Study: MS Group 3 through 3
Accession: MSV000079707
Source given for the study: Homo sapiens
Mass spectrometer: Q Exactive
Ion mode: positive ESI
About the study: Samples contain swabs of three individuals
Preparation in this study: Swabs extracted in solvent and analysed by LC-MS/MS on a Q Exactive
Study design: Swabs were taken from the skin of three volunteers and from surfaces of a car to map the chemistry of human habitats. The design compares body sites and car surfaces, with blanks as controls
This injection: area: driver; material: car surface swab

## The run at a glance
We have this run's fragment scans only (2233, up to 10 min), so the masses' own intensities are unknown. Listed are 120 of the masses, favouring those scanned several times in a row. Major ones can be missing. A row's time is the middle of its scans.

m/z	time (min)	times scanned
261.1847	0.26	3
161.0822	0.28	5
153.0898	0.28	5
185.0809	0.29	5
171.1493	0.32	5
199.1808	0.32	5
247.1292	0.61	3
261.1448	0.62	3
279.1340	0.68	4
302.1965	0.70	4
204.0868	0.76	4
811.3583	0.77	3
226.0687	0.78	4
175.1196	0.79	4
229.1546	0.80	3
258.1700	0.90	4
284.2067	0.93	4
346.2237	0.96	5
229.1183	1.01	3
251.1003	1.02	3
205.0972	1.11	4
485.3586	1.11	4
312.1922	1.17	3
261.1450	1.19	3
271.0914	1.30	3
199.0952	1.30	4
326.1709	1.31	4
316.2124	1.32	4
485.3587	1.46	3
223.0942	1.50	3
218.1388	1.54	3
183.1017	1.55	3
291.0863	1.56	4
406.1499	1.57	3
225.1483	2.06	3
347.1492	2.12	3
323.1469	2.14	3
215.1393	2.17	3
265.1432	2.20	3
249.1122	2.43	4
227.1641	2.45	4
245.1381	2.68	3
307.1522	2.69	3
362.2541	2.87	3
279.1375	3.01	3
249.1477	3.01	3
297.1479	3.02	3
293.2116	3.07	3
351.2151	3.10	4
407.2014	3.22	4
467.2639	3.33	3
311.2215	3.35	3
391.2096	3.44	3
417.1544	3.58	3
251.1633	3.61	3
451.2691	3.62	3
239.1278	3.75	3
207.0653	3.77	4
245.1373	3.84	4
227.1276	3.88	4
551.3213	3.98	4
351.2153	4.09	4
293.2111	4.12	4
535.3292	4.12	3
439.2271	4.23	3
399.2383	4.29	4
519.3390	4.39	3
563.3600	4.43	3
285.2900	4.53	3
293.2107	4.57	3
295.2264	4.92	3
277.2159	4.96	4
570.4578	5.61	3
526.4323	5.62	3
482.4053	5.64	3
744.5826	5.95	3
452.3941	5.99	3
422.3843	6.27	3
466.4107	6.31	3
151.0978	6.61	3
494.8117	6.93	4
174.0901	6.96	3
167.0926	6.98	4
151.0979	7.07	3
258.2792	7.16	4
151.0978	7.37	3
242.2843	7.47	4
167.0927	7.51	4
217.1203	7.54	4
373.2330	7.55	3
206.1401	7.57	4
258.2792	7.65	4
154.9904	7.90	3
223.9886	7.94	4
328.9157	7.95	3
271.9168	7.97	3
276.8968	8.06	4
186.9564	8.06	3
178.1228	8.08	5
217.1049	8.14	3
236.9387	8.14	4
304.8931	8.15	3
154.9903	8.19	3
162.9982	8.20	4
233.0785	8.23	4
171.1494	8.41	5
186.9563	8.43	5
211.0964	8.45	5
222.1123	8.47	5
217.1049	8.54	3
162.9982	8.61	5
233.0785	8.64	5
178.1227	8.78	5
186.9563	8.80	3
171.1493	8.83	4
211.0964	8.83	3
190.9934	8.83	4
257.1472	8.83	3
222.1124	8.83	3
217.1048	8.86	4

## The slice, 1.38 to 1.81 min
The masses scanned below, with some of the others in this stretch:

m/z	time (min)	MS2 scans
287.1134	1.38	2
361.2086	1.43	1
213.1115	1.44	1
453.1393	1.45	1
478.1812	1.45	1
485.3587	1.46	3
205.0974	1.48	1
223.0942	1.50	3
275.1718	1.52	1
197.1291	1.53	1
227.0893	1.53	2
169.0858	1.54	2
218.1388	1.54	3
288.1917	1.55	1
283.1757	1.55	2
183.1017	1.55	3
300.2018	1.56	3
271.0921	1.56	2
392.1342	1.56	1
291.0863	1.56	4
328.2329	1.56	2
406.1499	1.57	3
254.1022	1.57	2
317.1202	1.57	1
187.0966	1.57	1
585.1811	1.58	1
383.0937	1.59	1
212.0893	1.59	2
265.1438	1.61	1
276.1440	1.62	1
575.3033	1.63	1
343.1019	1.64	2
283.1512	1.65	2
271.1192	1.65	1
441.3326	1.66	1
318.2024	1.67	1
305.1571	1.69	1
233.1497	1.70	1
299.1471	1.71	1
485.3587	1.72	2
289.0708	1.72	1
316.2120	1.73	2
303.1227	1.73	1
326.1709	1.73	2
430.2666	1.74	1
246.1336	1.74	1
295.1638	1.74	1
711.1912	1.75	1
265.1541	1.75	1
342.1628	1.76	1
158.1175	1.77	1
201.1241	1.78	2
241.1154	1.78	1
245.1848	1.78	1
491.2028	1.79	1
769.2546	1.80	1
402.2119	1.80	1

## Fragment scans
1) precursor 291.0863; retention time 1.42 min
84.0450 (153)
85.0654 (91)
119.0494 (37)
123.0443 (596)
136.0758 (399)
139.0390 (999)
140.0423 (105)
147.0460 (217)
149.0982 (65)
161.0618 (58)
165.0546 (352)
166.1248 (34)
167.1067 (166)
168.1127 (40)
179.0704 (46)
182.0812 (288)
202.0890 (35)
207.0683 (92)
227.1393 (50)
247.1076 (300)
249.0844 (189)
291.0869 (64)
Tentatively epicatechin, Oc1cc(O)c2c(c1)OC(c1ccc(O)c(O)c1)C(O)C2 (C15H14O6, [M+H]+).
Candidates for C15H14O6 [M+H]+, with the chance of each: epicatechin, Oc1cc(O)c2c(c1)OC(c1ccc(O)c(O)c1)C(O)C2, p=0.60; Oc1cc(O)c(CC2OC2c2ccc(O)c(O)c2)c(O)c1, p=0.03; 2-(2,3-dihydroxyphenyl)-3,4-dihydro-2H-chromene-3,5,7-triol, Oc1cc(O)c2c(c1)OC(c1cccc(O)c1O)C(O)C2, p=0.03; not listed, p=0.34
Peaks: 85.0654: C5H9O+; 123.0443: C7H7O2+; 139.0390: C7H7O3+; 165.0546: C9H9O3+; 179.0704: C10H11O3+; 291.0869: C15H15O6+ precursor

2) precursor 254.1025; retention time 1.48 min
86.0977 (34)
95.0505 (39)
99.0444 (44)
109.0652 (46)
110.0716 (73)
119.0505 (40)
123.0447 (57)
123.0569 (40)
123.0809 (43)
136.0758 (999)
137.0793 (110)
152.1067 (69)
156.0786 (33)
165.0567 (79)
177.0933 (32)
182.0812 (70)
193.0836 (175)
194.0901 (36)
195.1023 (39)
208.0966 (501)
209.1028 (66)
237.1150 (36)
Likely N-Lactoyl-tyrosine (N-Lac-Tyr), CC(O)C(=O)NC(Cc1ccc(O)cc1)C(=O)O (C12H15NO5, [M+H]+). Likely class: Carboxylic acids and derivatives.
Candidates for C12H15NO5 [M+H]+, with the chance of each: N-Lactoyl-tyrosine (N-Lac-Tyr), CC(O)C(=O)NC(Cc1ccc(O)cc1)C(=O)O, p=0.85; not listed, p=0.15
Peaks: 99.0444: C5H7O2+; 109.0652: C7H9O+; 123.0447: C7H7O2+; 136.0758: C8H10NO+ tyrosine immonium; 152.1067: C9H14NO+; 182.0812: C9H12NO3+; 208.0966: C11H14NO3+

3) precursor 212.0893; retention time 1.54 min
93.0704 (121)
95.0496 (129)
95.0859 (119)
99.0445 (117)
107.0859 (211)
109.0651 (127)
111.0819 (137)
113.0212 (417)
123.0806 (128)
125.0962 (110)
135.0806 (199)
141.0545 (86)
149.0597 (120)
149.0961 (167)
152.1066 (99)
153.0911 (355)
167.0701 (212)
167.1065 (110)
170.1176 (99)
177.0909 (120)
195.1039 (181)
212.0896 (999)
Ion formula probably C8H15NNaO4+.

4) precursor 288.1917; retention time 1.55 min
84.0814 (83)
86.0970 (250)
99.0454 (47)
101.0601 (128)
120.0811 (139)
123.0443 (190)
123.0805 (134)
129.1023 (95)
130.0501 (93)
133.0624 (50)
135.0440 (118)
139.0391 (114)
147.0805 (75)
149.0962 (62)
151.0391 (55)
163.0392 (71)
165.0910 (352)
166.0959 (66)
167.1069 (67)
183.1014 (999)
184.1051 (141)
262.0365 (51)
Likely formula C13H25N3O4 ([M+H]+, ion C13H26N3O4+). A better scan would help confirm this.
Peaks: 84.0814: C5H10N+; 86.0970: C5H12N+; 101.0601: C5H9O2+; 120.0811: C8H10N+; 123.0443: C7H7O2+; 129.1023: C6H13N2O+; 130.0501: C5H8NO3+; 135.0440: C8H7O2+; 139.0391: C7H7O3+; 147.0805: C10H11O+; 149.0962: C10H13O+; 151.0391: C8H7O3+; 165.0910: C10H13O2+; 167.1069: C10H15O2+; 183.1014: C10H15O3+

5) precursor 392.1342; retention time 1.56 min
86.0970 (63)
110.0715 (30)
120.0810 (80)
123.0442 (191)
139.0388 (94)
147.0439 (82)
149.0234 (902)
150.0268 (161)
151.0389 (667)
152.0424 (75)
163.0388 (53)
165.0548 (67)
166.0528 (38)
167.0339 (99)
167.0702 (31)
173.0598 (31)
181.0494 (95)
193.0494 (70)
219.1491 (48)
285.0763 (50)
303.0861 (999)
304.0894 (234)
Likely formula C19H18O8 ([M+NH4]+, ion C19H22NO8+).
Peaks: 123.0442: C7H7O2+; 139.0388: C7H7O3+; 147.0439: C9H7O2+; 149.0234: C8H5O3+; 151.0389: C8H7O3+; 163.0388: C9H7O3+; 165.0548: C9H9O3+; 167.0339: C8H7O4+; 181.0494: C9H9O4+; 193.0494: C10H9O4+; 285.0763: C16H13O5+; 303.0861: C16H15O6+

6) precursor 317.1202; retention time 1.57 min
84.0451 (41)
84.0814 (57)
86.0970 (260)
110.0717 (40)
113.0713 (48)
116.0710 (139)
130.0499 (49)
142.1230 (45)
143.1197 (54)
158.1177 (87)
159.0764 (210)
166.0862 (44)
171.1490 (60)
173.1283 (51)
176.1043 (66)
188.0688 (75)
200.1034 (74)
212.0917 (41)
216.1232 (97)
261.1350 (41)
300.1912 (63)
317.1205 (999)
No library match. Ranked ion formulas (unconfirmed): C10H17N6O6+, score 0.11. Low-mass fragments fit 159.0764 C6H11N2O3+, 158.1177 C8H16NO2+, 130.0499 C5H8NO3+, 116.0710 C5H10NO2+, 113.0713 C5H9N2O+, 86.0970 C5H12N+, 84.0814 C5H10N+, 84.0451 C4H6NO+.

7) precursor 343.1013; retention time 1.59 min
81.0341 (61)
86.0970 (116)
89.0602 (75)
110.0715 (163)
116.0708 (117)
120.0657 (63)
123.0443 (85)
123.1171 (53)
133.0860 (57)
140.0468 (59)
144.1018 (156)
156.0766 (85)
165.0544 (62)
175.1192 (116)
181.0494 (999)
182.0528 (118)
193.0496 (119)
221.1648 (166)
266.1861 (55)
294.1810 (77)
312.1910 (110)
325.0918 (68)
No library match. Ranked ion formulas (unconfirmed): C9H20N4O8P+, score 0.26. Precursor loses C6H10O5 to 181.0494. Low-mass fragments fit 156.0766 C6H10N3O2+, 133.0860 C6H13O3+, 123.1171 C9H15+, 123.0443 C7H7O2+, 120.0657 C4H10NO3+, 116.0708 C5H10NO2+, 89.0602 C4H9O2+, 86.0970 C5H12N+, 81.0341 C5H5O+.

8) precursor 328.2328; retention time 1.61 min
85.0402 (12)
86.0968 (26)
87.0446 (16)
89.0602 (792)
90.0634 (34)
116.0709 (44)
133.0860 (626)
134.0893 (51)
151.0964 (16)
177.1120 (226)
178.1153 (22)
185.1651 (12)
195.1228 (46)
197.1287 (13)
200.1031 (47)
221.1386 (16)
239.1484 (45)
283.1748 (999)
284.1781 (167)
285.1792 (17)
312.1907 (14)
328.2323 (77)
Tentatively CCOCCOCCOCCOCCOCCOCCO (C14H30O7, [M+NH4]+).
Candidates for C14H30O7 [M+NH4]+, with the chance of each: CCOCCOCCOCCOCCOCCOCCO, p=0.62; not listed, p=0.38
Peaks: 89.0602: C4H9O2+; 133.0860: C6H13O3+; 177.1120: C8H17O4+; 195.1228: C8H19O5+; 239.1484: C10H23O6+; 283.1748: C12H27O7+; 328.2323: C14H34NO7+ precursor

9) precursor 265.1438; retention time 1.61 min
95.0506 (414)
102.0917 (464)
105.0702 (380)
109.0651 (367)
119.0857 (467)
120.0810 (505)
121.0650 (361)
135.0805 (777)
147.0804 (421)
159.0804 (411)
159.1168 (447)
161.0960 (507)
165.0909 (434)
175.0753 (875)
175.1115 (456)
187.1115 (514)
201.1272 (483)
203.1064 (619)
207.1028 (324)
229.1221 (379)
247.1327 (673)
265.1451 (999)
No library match. No formula scored well. Precursor loses H2O to 247.1327, 2 H2O to 229.1221, CH2O2 + H2O to 201.1272, C6H10O4 to 119.0857. Low-mass fragments fit 159.1168 C12H15+, 121.0650 C8H9O+, 120.0810 C8H10N+, 119.0857 C9H11+, 109.0651 C7H9O+, 105.0702 C8H9+, 102.0917 C5H12NO+.

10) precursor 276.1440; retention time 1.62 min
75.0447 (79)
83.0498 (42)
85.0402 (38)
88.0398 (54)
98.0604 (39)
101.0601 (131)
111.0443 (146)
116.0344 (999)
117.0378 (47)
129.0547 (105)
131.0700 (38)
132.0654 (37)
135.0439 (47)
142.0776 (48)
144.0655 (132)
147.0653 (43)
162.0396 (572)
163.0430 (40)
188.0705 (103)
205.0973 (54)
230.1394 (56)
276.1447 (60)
Composition C12H22NO6+; not identified further.
Peaks: 75.0447: C3H7O2+; 83.0498: C5H7O+; 88.0398: C3H6NO2+; 101.0601: C5H9O2+; 111.0443: C6H7O2+; 116.0344: C4H6NO3+; 129.0547: C6H9O3+; 135.0439: C8H7O2+; 144.0655: C6H10NO3+; 147.0653: C6H11O4+; 162.0396: C5H8NO5+; 188.0705: C11H10NO2+; 230.1394: C11H20NO4+; 276.1447: C12H22NO6+ precursor

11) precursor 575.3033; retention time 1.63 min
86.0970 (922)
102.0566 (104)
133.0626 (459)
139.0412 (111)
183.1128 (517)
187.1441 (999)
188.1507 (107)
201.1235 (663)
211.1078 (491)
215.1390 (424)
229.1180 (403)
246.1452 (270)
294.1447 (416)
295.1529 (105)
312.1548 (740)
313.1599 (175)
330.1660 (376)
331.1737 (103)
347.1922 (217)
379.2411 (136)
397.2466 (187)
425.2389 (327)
Ion formula probably C24H43N6O10+.
Peaks: 86.0970: C5H12N+; 133.0626: C7H7N3+•; 183.1128: C9H15N2O2+; 187.1441: C9H19N2O2+; 188.1507: C7H18N5O+; 201.1235: C9H17N2O3+; 211.1078: C10H15N2O3+; 215.1390: C10H19N2O3+; 229.1180: C10H17N2O4+; 246.1452: C10H20N3O4+; 294.1447: C14H20N3O4+; 312.1548: C14H22N3O5+; 330.1660: C14H24N3O6+; 347.1922: C14H27N4O6+

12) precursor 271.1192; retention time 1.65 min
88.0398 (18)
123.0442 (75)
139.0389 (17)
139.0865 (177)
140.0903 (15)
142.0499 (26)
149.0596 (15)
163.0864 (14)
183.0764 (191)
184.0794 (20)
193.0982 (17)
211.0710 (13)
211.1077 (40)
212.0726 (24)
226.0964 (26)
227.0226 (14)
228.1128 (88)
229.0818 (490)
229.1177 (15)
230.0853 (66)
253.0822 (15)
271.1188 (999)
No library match. No formula scored well. Precursor loses HNCO to 228.1128. Low-mass fragments fit 123.0442 C7H7O2+.

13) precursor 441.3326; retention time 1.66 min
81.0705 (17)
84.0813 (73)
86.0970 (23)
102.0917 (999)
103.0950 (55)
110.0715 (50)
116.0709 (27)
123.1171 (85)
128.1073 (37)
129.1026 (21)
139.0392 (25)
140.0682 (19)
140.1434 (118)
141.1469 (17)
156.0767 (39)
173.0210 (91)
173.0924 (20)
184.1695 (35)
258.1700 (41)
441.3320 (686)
Likely formula C24H44N2O5 ([M+H]+, ion C24H45N2O5+).
Candidates for C24H44N2O5 [M+H]+, with the chance of each: CC1(C)CC(OC(=O)CCC(=O)OC2CC(C)(C)N(CCO)C(C)(C)C2)CC(C)(C)N1 (in silico), p=0.16; not listed, p=0.84
Peaks: 84.0813: C5H10N+; 102.0917: C5H12NO+; 123.1171: C9H15+; 140.1434: C9H18N+; 258.1700: C13H24NO4+; 441.3320: C24H45N2O5+ precursor

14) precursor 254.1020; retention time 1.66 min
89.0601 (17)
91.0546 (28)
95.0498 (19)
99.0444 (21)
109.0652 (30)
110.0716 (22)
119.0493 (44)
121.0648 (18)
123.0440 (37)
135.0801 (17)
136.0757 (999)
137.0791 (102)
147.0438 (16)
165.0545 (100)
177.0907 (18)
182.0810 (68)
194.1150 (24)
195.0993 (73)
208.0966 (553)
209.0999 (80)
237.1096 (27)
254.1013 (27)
Likely N-Lactoyl-tyrosine (N-Lac-Tyr), CC(O)C(=O)NC(Cc1ccc(O)cc1)C(=O)O (C12H15NO5, [M+H]+). Likely class: Carboxylic acids and derivatives.
Candidates for C12H15NO5 [M+H]+, with the chance of each: N-Lactoyl-tyrosine (N-Lac-Tyr), CC(O)C(=O)NC(Cc1ccc(O)cc1)C(=O)O, p=0.87; not listed, p=0.13
Peaks: 119.0493: C8H7O+; 136.0757: C8H10NO+ tyrosine immonium; 165.0545: C9H9O3+; 182.0810: C9H12NO3+; 208.0966: C11H14NO3+; 254.1013: C12H16NO5+ precursor

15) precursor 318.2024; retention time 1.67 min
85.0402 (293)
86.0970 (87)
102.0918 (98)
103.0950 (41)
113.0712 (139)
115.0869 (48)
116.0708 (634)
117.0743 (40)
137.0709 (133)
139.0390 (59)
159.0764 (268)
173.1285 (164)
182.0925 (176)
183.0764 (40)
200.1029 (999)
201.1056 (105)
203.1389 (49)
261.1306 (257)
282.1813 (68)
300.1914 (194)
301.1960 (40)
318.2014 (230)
Ion formula probably C14H28N3O5+.
Peaks: 85.0402: C3H5N2O+; 86.0970: C5H12N+; 102.0918: C5H12NO+; 113.0712: C5H9N2O+; 115.0869: C5H11N2O+; 116.0708: C5H10NO2+; 137.0709: C7H9N2O+; 139.0390: C7H7O3+; 159.0764: C6H11N2O3+; 173.1285: C8H17N2O2+; 200.1029: C8H14N3O3+; 203.1389: C9H19N2O3+; 282.1813: C14H24N3O3+; 300.1914: C14H26N3O4+; 318.2014: C14H28N3O5+ precursor

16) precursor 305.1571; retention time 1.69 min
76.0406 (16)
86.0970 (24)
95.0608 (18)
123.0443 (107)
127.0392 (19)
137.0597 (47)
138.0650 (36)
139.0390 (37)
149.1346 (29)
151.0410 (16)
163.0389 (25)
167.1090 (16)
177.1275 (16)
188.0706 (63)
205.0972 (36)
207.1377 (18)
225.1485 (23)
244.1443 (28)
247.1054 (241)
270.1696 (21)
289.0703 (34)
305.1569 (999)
Composition C12H26NaO7+; not identified further. This ion alone may not settle the call.

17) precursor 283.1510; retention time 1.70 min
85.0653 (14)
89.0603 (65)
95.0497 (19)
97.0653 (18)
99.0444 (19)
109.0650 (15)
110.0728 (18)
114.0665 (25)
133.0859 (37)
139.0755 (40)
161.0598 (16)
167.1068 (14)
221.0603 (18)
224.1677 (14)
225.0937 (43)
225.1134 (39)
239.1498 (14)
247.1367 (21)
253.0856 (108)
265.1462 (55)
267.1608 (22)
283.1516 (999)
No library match. No formula scored well. Low-mass fragments fit 99.0444 C5H7O2+, 97.0653 C6H9O+, 89.0603 C4H9O2+, 85.0653 C5H9O+.

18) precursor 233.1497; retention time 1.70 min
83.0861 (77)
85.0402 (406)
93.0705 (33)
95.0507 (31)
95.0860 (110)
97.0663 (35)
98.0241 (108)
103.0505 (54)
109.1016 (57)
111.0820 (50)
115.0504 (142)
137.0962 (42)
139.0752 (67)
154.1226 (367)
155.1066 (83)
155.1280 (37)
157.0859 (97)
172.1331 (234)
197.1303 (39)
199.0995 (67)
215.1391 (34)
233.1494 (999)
Composition C10H21N2O4+; not identified further.
Peaks: 83.0861: C6H11+; 85.0402: C3H5N2O+; 93.0705: C7H9+; 95.0860: C7H11+; 98.0241: C4H4NO2+; 103.0505: C3H7N2O2+; 109.1016: C8H13+; 115.0504: C4H7N2O2+; 137.0962: C9H13O+; 139.0752: C8H11O2+; 154.1226: C9H16NO+; 155.1066: C9H15O2+; 157.0859: C8H13O3+; 172.1331: C9H18NO2+; 215.1391: C10H19N2O3+; 233.1494: C10H21N2O4+ precursor

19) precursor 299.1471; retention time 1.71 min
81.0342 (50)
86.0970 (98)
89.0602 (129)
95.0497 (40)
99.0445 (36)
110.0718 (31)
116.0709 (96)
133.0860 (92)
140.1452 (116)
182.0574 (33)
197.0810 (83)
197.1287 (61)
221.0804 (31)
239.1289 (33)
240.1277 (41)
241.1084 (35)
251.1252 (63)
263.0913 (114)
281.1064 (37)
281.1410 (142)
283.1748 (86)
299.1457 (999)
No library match. No formula scored well. Low-mass fragments fit 133.0860 C6H13O3+, 116.0709 C5H10NO2+, 99.0445 C5H7O2+, 95.0497 C6H7O+, 89.0602 C4H9O2+, 86.0970 C5H12N+, 81.0342 C5H5O+.

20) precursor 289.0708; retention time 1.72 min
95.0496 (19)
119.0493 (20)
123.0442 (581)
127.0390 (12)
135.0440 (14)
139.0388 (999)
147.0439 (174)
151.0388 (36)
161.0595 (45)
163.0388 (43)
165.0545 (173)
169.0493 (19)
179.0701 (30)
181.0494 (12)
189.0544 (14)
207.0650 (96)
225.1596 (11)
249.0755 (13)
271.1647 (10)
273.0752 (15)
Likely formula C15H12O6 ([M+H]+, ion C15H13O6+).
Candidates, with the chance of each: O=C1C=CC(C2Oc3cc(O)cc(O)c3CC2O)=CC1=O as [M+H]+, p=0.18; Epigallocatechin, Oc1cc(O)c2c(c1)OC(c1cc(O)c(O)c(O)c1)C(O)C2 as [M+H-H2O]+, p=0.05; Oc1ccc2c(c1)OC1c3c(O)cc(O)cc3OC2C1O as [M+H]+, p=0.03; not listed, p=0.74
Peaks: 123.0442: C7H7O2+; 139.0388: C7H7O3+; 147.0439: C9H7O2+; 161.0595: C10H9O2+; 163.0388: C9H7O3+; 165.0545: C9H9O3+; 207.0650: C11H11O4+

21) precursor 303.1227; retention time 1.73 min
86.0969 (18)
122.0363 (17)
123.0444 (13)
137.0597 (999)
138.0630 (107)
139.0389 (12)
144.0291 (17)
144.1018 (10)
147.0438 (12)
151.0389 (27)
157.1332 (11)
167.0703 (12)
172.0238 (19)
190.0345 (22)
Likely formula C17H18O5 ([M+H]+, ion C17H19O5+).
Peaks: 137.0597: C8H9O2+

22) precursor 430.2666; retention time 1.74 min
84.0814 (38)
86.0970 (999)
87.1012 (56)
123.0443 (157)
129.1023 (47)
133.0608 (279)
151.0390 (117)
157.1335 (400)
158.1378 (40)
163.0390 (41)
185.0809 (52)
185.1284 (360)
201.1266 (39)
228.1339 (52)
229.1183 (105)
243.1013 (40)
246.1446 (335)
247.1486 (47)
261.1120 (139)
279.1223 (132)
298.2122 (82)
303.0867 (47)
Likely formula C19H35N5O6 ([M+H]+, ion C19H36N5O6+).
Peaks: 86.0970: C5H12N+; 123.0443: C7H7O2+; 129.1023: C6H13N2O+; 133.0608: C4H9N2O3+; 151.0390: C8H7O3+; 157.1335: C8H17N2O+; 163.0390: C9H7O3+; 185.0809: C9H13O4+; 185.1284: C9H17N2O2+; 228.1339: C10H18N3O3+; 229.1183: C10H17N2O4+; 246.1446: C10H20N3O4+; 298.2122: C15H28N3O3+

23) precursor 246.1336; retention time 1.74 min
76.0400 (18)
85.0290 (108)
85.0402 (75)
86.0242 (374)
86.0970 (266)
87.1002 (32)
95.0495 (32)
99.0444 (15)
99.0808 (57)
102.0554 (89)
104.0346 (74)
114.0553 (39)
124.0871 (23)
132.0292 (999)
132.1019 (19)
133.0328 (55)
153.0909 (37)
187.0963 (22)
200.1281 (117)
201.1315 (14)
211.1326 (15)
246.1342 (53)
Likely formula C11H19NO5 ([M+H]+, ion C11H20NO5+).
Candidates for C11H19NO5 [M+H]+, with the chance of each: CCCCCC(=O)CC(NCC(=O)O)C(=O)O (in silico), p=0.20; not listed, p=0.80
Peaks: 85.0290: C4H5O2+; 86.0242: C3H4NO2+; 86.0970: C5H12N+; 99.0808: C6H11O+; 102.0554: C4H8NO2+; 104.0346: C3H6NO3+; 132.0292: C4H6NO4+; 200.1281: C10H18NO3+; 246.1342: C11H20NO5+ precursor

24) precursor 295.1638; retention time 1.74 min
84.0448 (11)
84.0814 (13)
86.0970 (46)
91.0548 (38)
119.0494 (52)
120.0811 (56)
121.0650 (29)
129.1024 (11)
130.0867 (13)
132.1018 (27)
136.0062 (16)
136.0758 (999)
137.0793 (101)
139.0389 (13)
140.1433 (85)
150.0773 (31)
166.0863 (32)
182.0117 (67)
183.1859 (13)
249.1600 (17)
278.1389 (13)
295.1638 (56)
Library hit: H-Tyr-Leu-OH; C15H22N2O4; [M+H]+; CC(C)CC(NC(=O)C(N)Cc1ccc(O)cc1)C(=O)O. The spectrum does not separate it from H-Tyr-Ile-OH (CCC(C)C(NC(=O)C(N)Cc1ccc(O)cc1)C(=O)O).
Peaks: 84.0448: C4H6NO+; 84.0814: C5H10N+; 86.0970: C5H12N+; 91.0548: C7H7+; 119.0494: C8H7O+; 120.0811: C8H10N+; 121.0650: C8H9O+; 129.1024: C6H13N2O+; 130.0867: C6H12NO2+; 132.1018: C6H14NO2+; 136.0758: C8H10NO+; 166.0863: C9H12NO2+; 249.1600: C14H21N2O2+; 278.1389: C15H20NO4+; 295.1638: C15H23N2O4+ precursor

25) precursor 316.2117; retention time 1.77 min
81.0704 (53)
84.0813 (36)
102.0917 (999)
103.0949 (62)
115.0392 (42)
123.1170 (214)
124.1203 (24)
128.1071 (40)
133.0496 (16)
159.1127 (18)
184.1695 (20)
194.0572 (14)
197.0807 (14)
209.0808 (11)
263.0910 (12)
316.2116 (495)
Likely formula C16H29NO5 ([M+H]+, ion C16H30NO5+). Likely class: Fatty Acyls.
Candidates for C16H29NO5 [M+H]+, with the chance of each: COC(=O)CCC(=O)OCCN1C(C)(C)CC(O)CC1(C)C, p=0.11; CC1(C)CC(OC(=O)CCCC(=O)O)CC(C)(C)N1CCO (in silico), p=0.03; COC(=O)CCC(=O)OC1CC(C)(C)N(CCO)C(C)(C)C1 (in silico), p=0.03; not listed, p=0.83
Peaks: 81.0704: C6H9+; 102.0917: C5H12NO+; 115.0392: C5H7O3+; 123.1170: C9H15+; 128.1071: C7H14NO+; 316.2116: C16H30NO5+ precursor

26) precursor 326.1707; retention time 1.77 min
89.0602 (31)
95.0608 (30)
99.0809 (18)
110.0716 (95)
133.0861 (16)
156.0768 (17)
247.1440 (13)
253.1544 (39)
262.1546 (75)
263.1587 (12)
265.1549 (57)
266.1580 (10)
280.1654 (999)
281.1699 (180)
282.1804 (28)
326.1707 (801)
Likely formula C15H23N3O5 ([M+H]+, ion C15H24N3O5+).
Candidates for C15H23N3O5 [M+H]+, with the chance of each: O=C(O)CCCCCCCC(=O)NC(Cc1cnc[nH]1)C(=O)O (in silico), p=0.20; not listed, p=0.80
Peaks: 110.0716: C5H8N3+; 262.1546: C14H20N3O2+; 265.1549: C14H21N2O3+; 280.1654: C14H22N3O3+; 326.1707: C15H24N3O5+ precursor

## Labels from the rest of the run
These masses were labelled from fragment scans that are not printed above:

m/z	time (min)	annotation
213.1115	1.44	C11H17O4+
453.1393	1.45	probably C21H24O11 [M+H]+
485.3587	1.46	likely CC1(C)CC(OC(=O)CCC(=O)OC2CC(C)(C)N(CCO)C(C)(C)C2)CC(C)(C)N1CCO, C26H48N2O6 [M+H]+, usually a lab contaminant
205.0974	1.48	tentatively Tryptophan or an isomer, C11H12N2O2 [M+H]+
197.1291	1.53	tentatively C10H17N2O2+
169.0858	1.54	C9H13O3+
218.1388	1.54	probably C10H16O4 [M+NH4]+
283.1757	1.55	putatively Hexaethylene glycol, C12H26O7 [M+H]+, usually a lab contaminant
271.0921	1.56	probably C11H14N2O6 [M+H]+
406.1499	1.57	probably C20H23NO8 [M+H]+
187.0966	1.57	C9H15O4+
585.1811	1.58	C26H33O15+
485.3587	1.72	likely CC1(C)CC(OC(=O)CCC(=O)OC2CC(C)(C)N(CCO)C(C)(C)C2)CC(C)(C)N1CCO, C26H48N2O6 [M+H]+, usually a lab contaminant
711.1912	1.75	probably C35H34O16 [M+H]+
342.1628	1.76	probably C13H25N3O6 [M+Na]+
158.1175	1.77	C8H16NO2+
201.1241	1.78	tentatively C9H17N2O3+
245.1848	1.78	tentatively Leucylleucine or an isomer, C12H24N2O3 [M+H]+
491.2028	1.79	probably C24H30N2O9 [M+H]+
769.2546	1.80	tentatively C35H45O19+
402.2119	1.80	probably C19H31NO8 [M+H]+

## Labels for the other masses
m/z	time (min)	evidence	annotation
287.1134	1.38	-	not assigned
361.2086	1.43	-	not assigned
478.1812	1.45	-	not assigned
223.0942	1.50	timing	probably [M+Na]+ of the molecule that gives 218.1388 (C10H16O4)
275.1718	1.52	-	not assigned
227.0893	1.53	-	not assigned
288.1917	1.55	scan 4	probably C13H25N3O4 [M+H]+
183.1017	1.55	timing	probably [M+H-H2O]+ of the molecule that gives 218.1388 (C10H16O4)
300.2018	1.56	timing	probably [M+NH4]+ of the molecule that gives 283.1757 (putatively Hexaethylene glycol), usually a lab contaminant
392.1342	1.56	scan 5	probably C19H18O8 [M+NH4]+
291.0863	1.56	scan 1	tentatively epicatechin, C15H14O6 [M+H]+
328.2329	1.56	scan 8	tentatively CCOCCOCCOCCOCCOCCOCCO, C14H30O7 [M+NH4]+, usually a lab contaminant
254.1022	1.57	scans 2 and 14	likely N-Lactoyl-tyrosine (N-Lac-Tyr), C12H15NO5 [M+H]+
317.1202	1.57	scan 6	not assigned
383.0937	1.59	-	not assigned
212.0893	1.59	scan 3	tentatively C8H15NNaO4+
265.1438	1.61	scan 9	not assigned
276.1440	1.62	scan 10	C12H22NO6+
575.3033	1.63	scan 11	tentatively C24H43N6O10+
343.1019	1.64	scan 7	not assigned
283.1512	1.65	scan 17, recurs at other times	not assigned (perhaps background, or a peak's tail)
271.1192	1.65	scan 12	not assigned
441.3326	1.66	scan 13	probably C24H44N2O5 [M+H]+
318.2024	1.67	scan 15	tentatively C14H28N3O5+
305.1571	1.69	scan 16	probably C12H26NaO7+
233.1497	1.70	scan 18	C10H21N2O4+
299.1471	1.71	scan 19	not assigned
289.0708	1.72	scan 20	probably C15H12O6 [M+H]+
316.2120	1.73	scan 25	probably C16H29NO5 [M+H]+
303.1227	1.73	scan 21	probably C17H18O5 [M+H]+
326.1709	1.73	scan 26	probably C15H23N3O5 [M+H]+
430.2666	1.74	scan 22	probably C19H35N5O6 [M+H]+
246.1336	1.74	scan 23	probably C11H19NO5 [M+H]+
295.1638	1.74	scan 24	putatively H-Tyr-Leu-OH or an isomer, C15H22N2O4 [M+H]+
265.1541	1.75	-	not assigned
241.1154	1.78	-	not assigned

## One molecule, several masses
- At 1.54 min, 3 masses probably come from one molecule, C10H16O4: 218.1388 [M+NH4]+, 223.0942 [M+Na]+ and 183.1017 [M+H-H2O]+.
- At 1.55 min, 2 masses probably come from one molecule, putatively Hexaethylene glycol (C12H26O7), usually a lab contaminant: 283.1757 [M+H]+ and 300.2018 [M+NH4]+.